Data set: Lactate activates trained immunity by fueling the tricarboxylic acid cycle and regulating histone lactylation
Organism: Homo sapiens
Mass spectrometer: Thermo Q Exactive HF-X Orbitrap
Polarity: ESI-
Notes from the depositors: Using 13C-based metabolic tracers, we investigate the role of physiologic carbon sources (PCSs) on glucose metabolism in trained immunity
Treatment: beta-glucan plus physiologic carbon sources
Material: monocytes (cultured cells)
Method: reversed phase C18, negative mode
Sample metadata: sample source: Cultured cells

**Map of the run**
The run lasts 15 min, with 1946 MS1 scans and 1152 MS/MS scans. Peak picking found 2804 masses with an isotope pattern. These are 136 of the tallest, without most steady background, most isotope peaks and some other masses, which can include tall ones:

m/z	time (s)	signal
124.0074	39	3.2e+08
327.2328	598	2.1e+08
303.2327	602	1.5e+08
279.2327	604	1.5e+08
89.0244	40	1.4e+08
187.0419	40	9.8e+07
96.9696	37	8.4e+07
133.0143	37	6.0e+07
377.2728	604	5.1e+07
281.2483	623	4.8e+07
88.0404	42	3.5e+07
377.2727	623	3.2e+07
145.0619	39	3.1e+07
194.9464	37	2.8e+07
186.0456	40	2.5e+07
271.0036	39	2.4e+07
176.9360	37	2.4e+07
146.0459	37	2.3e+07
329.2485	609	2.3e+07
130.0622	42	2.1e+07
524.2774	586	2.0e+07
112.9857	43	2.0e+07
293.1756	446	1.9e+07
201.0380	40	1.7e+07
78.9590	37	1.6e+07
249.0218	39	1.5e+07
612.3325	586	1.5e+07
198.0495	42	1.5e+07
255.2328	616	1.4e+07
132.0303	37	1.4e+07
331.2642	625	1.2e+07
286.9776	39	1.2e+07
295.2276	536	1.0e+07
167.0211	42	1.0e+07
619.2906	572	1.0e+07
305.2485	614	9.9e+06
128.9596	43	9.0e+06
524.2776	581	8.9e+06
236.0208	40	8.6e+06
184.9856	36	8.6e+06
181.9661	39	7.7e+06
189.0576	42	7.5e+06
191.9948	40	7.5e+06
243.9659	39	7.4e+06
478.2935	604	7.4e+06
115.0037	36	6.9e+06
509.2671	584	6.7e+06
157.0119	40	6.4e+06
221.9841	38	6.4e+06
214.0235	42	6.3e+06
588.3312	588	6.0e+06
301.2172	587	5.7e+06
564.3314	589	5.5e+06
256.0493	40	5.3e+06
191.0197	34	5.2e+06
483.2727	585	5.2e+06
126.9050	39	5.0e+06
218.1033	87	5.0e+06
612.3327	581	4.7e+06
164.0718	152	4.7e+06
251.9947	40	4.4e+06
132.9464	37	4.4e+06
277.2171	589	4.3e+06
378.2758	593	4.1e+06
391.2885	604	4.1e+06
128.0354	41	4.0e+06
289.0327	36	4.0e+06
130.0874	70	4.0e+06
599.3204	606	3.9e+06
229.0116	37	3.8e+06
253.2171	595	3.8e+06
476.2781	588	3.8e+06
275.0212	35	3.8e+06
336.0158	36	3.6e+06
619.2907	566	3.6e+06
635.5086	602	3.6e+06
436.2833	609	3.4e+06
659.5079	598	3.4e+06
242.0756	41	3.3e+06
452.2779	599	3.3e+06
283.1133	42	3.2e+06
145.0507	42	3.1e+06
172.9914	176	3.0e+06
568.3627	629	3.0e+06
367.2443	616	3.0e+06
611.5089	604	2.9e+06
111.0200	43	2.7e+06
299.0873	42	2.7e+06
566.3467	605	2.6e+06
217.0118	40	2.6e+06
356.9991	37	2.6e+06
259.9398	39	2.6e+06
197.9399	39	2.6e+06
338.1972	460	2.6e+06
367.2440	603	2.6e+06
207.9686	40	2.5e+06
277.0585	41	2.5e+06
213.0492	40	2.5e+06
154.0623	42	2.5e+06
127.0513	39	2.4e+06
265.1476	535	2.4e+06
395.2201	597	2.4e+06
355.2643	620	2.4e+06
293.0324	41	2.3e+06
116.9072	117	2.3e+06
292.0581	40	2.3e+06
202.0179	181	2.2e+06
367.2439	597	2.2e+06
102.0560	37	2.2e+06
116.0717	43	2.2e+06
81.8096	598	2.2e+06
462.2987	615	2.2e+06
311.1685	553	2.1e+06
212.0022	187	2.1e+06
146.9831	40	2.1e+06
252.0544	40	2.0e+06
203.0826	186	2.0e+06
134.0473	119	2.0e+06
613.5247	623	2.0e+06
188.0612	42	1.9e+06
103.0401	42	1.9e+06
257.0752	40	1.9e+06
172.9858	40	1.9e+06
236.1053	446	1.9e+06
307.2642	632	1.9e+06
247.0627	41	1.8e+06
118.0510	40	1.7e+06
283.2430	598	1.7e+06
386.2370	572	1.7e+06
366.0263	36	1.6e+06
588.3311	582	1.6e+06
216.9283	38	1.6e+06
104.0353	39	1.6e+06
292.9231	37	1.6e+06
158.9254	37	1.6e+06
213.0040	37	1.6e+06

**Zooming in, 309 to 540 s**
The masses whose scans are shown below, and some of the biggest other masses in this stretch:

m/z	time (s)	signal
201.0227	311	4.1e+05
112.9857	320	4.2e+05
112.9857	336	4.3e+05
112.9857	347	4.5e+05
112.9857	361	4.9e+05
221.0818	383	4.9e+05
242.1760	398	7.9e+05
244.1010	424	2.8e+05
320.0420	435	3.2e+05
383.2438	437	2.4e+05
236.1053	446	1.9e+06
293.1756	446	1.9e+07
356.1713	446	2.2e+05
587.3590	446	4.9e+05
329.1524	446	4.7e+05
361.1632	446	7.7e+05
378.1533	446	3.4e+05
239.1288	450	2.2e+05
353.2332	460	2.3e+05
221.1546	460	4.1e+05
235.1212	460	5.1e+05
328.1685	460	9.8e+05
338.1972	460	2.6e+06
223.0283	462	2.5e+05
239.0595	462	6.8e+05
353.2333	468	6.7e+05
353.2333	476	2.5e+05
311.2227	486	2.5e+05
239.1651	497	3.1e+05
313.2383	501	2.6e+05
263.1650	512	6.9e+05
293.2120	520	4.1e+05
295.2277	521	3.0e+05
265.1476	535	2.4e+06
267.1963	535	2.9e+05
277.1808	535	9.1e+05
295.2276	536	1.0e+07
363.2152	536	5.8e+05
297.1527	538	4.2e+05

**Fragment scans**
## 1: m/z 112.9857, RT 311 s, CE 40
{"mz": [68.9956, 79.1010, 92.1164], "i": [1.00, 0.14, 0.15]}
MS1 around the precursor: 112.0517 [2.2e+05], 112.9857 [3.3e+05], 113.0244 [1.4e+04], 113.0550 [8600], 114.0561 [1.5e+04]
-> Tentatively Trifluoroacetic acid, O=C(O)C(F)(F)F (C2HF3O2, [M-H]-).
Possible structures for C2HF3O2 [M-H]- (probability): Trifluoroacetic acid, O=C(O)C(F)(F)F (53%); 2,2-difluoro-2-hydroxyacetyl fluoride, O=C(F)C(O)(F)F (11%); 3,3,4-trifluorodioxetane, FC1OOC1(F)F (5%); other (31%)
Assigned peaks: 68.9956 = CF3- (loss of CO2)

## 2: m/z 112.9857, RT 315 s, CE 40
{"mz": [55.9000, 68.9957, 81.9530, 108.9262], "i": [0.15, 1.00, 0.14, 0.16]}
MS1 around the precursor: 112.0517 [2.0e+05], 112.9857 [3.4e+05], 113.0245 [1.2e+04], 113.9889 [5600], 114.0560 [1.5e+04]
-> Tentatively Trifluoroacetic acid, O=C(O)C(F)(F)F (C2HF3O2, [M-H]-).
Possible structures for C2HF3O2 [M-H]- (probability): Trifluoroacetic acid, O=C(O)C(F)(F)F (53%); 2,2-difluoro-2-hydroxyacetyl fluoride, O=C(F)C(O)(F)F (11%); 3,3,4-trifluorodioxetane, FC1OOC1(F)F (5%); other (31%)
Assigned peaks: 68.9957 = CF3- (loss of CO2)

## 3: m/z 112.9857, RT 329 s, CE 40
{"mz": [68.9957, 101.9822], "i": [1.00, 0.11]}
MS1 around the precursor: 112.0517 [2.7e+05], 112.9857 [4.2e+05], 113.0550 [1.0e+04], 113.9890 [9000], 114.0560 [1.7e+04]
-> Tentatively Trifluoroacetic acid, O=C(O)C(F)(F)F (C2HF3O2, [M-H]-). A better scan would help confirm this.
Possible structures for C2HF3O2 [M-H]- (probability): Trifluoroacetic acid, O=C(O)C(F)(F)F (54%); 2,2-difluoro-2-hydroxyacetyl fluoride, O=C(F)C(O)(F)F (10%); difluoromethyl carbonofluoridate, O=C(F)OC(F)F (4%); other (32%)
Assigned peaks: 68.9957 = CF3- (loss of CO2)

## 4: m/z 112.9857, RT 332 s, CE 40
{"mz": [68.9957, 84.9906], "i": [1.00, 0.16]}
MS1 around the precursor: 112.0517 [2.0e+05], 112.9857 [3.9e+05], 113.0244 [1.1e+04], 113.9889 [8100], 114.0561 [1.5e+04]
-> Tentatively Trifluoroacetic acid, O=C(O)C(F)(F)F or a related isomer (C2HF3O2, [M-H]-).
Possible structures for C2HF3O2 [M-H]- (probability): Trifluoroacetic acid, O=C(O)C(F)(F)F (48%); other (52%)
Assigned peaks: 68.9957 = CF3- (loss of CO2); 84.9906 = CF3O- (loss of CO)

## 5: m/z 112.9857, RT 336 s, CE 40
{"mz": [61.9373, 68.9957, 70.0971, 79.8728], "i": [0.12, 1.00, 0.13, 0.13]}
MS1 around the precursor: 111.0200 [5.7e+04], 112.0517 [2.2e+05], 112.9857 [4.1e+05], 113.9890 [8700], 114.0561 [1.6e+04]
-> Tentatively Trifluoroacetic acid, O=C(O)C(F)(F)F (C2HF3O2, [M-H]-). Class: Carboxylic acids and derivatives.
Possible structures for C2HF3O2 [M-H]- (probability): Trifluoroacetic acid, O=C(O)C(F)(F)F (53%); 2,2-difluoro-2-hydroxyacetyl fluoride, O=C(F)C(O)(F)F (11%); 3,3,4-trifluorodioxetane, FC1OOC1(F)F (4%); other (32%)
Assigned peaks: 68.9957 = CF3- (loss of CO2)

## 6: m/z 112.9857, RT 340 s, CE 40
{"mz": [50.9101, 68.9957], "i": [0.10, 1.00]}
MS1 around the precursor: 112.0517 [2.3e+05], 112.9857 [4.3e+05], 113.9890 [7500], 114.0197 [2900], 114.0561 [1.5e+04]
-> Likely formula C2HF3O2 ([M-H]-, ion C2F3O2-). A better scan would help confirm this.
Possible structures for C2HF3O2 [M-H]- (probability): Trifluoroacetic acid, O=C(O)C(F)(F)F (49%); 2,2-difluoro-2-hydroxyacetyl fluoride, O=C(F)C(O)(F)F (12%); fluoro 2,2-difluoroacetate, O=C(OF)C(F)F (3%); other (36%)
Assigned peaks: 68.9957 = CF3- (loss of CO2)

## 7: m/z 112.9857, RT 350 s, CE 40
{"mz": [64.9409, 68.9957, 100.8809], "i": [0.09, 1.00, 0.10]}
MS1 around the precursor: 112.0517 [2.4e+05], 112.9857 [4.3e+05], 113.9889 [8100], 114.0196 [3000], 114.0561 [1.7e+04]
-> Tentatively Trifluoroacetic acid, O=C(O)C(F)(F)F (C2HF3O2, [M-H]-).
Possible structures for C2HF3O2 [M-H]- (probability): Trifluoroacetic acid, O=C(O)C(F)(F)F (53%); 2,2-difluoro-2-hydroxyacetyl fluoride, O=C(F)C(O)(F)F (10%); 3,3,4-trifluorodioxetane, FC1OOC1(F)F (5%); other (32%)
Assigned peaks: 68.9957 = CF3- (loss of CO2)

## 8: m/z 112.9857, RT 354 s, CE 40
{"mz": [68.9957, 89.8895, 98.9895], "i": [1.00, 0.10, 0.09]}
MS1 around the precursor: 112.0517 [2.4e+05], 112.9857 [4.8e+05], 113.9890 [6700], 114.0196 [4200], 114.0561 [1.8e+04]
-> Tentatively Trifluoroacetic acid, O=C(O)C(F)(F)F (C2HF3O2, [M-H]-).
Possible structures for C2HF3O2 [M-H]- (probability): Trifluoroacetic acid, O=C(O)C(F)(F)F (55%); 2,2-difluoro-2-hydroxyacetyl fluoride, O=C(F)C(O)(F)F (10%); 3,3,4-trifluorodioxetane, FC1OOC1(F)F (5%); other (30%)
Assigned peaks: 68.9957 = CF3- (loss of CO2)

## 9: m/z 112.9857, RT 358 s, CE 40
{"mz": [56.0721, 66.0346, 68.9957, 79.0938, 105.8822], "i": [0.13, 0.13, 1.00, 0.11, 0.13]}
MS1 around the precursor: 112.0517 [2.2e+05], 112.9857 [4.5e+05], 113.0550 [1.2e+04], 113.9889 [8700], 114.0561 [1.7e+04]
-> Tentatively Trifluoroacetic acid, O=C(O)C(F)(F)F (C2HF3O2, [M-H]-). Class: Carboxylic acids and derivatives.
Possible structures for C2HF3O2 [M-H]- (probability): Trifluoroacetic acid, O=C(O)C(F)(F)F (53%); 2,2-difluoro-2-hydroxyacetyl fluoride, O=C(F)C(O)(F)F (10%); 3,3,4-trifluorodioxetane, FC1OOC1(F)F (5%); other (32%)
Assigned peaks: 68.9957 = CF3- (loss of CO2)

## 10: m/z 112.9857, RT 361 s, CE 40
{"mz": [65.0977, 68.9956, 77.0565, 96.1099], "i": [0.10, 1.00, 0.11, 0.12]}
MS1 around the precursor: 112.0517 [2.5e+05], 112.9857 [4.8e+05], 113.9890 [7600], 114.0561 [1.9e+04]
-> Tentatively Trifluoroacetic acid, O=C(O)C(F)(F)F (C2HF3O2, [M-H]-).
Possible structures for C2HF3O2 [M-H]- (probability): Trifluoroacetic acid, O=C(O)C(F)(F)F (53%); 2,2-difluoro-2-hydroxyacetyl fluoride, O=C(F)C(O)(F)F (12%); 3,3,4-trifluorodioxetane, FC1OOC1(F)F (5%); other (30%)
Assigned peaks: 68.9956 = CF3- (loss of CO2)

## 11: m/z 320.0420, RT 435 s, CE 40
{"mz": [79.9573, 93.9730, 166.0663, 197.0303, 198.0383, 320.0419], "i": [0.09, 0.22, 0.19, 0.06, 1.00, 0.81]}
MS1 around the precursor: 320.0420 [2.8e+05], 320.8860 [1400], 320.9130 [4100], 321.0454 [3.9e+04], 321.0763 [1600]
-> Tentatively 3-phenothiazin-10-ylpropane-1-sulfonic acid, O=S(=O)(O)CCCN1c2ccccc2Sc2ccccc21 (C15H15NO3S2, [M-H]-). Class: Benzothiazines.
Possible structures for C15H15NO3S2 [M-H]- (probability): 3-phenothiazin-10-ylpropane-1-sulfonic acid, O=S(=O)(O)CCCN1c2ccccc2Sc2ccccc21 (53%); other (47%)
Assigned peaks: 166.0663 = C12H8N-; 198.0383 = C12H8NS-; 320.0419 = C15H14NO3S2- precursor

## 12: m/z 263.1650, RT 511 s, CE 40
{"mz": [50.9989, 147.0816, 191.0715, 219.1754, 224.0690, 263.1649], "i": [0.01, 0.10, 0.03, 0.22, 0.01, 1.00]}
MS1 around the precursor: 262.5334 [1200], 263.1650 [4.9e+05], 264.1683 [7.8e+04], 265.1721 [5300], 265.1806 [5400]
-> Likely formula C16H24O3 ([M-H]-, ion C16H23O3-). Class: Benzene and substituted derivatives.
Possible structures for C16H24O3 [M-H]- (probability): Cc1cc(C(C)(C)CC(C)(C)C)cc(C(=O)O)c1O (13%); other (87%)
Assigned peaks: 147.0816 = C10H11O-; 191.0715 = C11H11O3- (loss of C5H12); 219.1754 = C15H23O- (loss of CO2); 263.1649 = C16H23O3- precursor

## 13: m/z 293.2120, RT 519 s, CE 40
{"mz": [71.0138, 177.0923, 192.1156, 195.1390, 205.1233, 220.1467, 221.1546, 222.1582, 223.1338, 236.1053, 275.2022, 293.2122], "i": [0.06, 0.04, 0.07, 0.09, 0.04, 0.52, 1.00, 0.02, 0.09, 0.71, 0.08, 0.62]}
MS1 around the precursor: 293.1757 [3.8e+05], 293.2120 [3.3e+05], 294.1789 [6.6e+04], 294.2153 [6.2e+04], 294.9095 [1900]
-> Likely formula C18H30O3 ([M-H]-, ion C18H29O3-).
Assigned peaks: 71.0138 = C3H3O2-; 177.0923 = C11H13O2-; 195.1390 = C12H19O2- (loss of C6H10O); 220.1467 = C14H20O2-•; 221.1546 = C14H21O2- (loss of C4H8O); 223.1338 = C13H19O3- (loss of C5H10); 275.2022 = C18H27O2- (loss of H2O); 293.2122 = C18H29O3- precursor

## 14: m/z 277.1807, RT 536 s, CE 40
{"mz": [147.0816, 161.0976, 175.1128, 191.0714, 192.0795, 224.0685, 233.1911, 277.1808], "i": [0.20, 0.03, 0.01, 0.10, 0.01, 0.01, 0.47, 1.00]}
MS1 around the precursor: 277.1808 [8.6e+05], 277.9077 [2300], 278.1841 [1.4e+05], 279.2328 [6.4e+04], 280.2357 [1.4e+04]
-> Likely formula C17H26O3 ([M-H]-, ion C17H25O3-). Class: Benzene and substituted derivatives.
Assigned peaks: 147.0816 = C10H11O-; 161.0976 = C11H13O-; 191.0714 = C11H11O3- (loss of C6H14); 233.1911 = C16H25O- (loss of CO2); 277.1808 = C17H25O3- precursor

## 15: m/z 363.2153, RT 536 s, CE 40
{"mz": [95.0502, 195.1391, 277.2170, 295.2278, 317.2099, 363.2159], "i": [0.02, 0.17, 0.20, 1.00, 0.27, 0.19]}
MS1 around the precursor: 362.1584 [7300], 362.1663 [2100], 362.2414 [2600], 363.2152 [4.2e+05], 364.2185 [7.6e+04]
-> Composition C19H32NaO5-; not identified further. Another ion of the same compound would help confirm this.
Assigned peaks: 195.1391 = C12H19O2-; 277.2170 = C18H29O2- (loss of CH3NaO3); 295.2278 = C18H31O3- (loss of CHNaO2); 317.2099 = C18H30NaO3- (loss of CH2O2); 363.2159 = C19H32NaO5- precursor

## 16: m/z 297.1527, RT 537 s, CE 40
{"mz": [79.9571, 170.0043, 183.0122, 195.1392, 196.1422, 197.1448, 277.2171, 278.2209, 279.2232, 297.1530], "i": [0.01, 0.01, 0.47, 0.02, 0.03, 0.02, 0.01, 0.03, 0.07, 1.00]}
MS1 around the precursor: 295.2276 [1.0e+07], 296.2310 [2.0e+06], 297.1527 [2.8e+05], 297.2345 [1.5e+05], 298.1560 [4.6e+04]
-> Likely formula C16H26O3S ([M-H]-, ion C16H25O3S-). Class: Benzene and substituted derivatives.
Possible structures for C16H26O3S [M-H]- (probability): 4-decylbenzenesulfonic acid, CCCCCCCCCCc1ccc(S(=O)(=O)O)cc1 (7%); 4-decan-3-ylbenzenesulfonic acid, CCCCCCCC(CC)c1ccc(S(=O)(=O)O)cc1 (5%); C10-LAS, CCCCCCC(CCC)c1ccc(S(=O)(=O)O)cc1 (4%); other (84%)
Assigned peaks: 183.0122 = C8H7O3S-; 297.1530 = C16H25O3S- precursor

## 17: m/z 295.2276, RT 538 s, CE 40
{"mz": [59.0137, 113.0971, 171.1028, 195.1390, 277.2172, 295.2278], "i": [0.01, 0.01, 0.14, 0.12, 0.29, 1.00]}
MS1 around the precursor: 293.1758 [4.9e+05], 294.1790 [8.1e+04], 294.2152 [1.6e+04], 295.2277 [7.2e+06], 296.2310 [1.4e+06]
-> Composition C18H31O3-; not identified further.
Assigned peaks: 113.0971 = C7H13O-; 171.1028 = C9H15O3-; 195.1390 = C12H19O2-; 277.2172 = C18H29O2- (loss of H2O); 295.2278 = C18H31O3- precursor

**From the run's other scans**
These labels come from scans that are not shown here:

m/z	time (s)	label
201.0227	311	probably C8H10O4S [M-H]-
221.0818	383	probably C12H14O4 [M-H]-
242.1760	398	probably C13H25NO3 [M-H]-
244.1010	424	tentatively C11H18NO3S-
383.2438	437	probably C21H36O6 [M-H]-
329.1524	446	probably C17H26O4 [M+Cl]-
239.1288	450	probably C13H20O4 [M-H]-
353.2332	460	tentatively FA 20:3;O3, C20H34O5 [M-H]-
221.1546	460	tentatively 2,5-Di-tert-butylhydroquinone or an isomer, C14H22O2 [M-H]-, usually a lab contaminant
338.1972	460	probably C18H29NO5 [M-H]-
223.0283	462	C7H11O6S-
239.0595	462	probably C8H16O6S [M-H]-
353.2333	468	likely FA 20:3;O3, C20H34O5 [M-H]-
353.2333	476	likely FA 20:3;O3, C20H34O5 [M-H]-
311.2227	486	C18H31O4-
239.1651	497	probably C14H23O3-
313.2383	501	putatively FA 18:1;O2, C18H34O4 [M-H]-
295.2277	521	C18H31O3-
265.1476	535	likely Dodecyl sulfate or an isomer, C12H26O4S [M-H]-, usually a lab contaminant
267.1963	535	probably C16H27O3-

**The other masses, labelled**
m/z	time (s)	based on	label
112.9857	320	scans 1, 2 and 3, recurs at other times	tentatively Trifluoroacetic acid, C2HF3O2 [M-H]-, usually a lab contaminant (perhaps background, or a peak's tail)
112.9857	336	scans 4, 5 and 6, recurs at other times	tentatively Trifluoroacetic acid or an isomer, C2HF3O2 [M-H]-, usually a lab contaminant (perhaps background, or a peak's tail)
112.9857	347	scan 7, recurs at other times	tentatively Trifluoroacetic acid, C2HF3O2 [M-H]-, usually a lab contaminant (perhaps background, or a peak's tail)
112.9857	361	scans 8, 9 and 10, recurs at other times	tentatively Trifluoroacetic acid, C2HF3O2 [M-H]-, usually a lab contaminant (perhaps background, or a peak's tail)
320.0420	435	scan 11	tentatively 3-phenothiazin-10-ylpropane-1-sulfonic acid, C15H15NO3S2 [M-H]-
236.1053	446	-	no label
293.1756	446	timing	probably [M-H]- of the molecule that gives 329.1524 (C17H26O4)
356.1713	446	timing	probably [M+NO3]- of the molecule that gives 329.1524 (C17H26O4)
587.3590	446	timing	probably [2M-H]- of the molecule that gives 329.1524 (C17H26O4)
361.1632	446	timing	probably [M-H+HCOONa]- of the molecule that gives 329.1524 (C17H26O4)
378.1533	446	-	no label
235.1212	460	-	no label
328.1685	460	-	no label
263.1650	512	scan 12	probably C16H24O3 [M-H]-
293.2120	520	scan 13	probably C18H30O3 [M-H]-
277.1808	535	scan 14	probably C17H26O3 [M-H]-
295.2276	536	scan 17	C18H31O3-
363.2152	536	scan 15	probably C19H32NaO5-
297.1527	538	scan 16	probably C16H26O3S [M-H]-

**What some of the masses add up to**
- At 446 s, 5 masses probably come from one molecule, C17H26O4: 329.1524 [M+Cl]-, 293.1756 [M-H]-, 356.1713 [M+NO3]-, 361.1632 [M-H+HCOONa]- and 587.3590 [2M-H]-.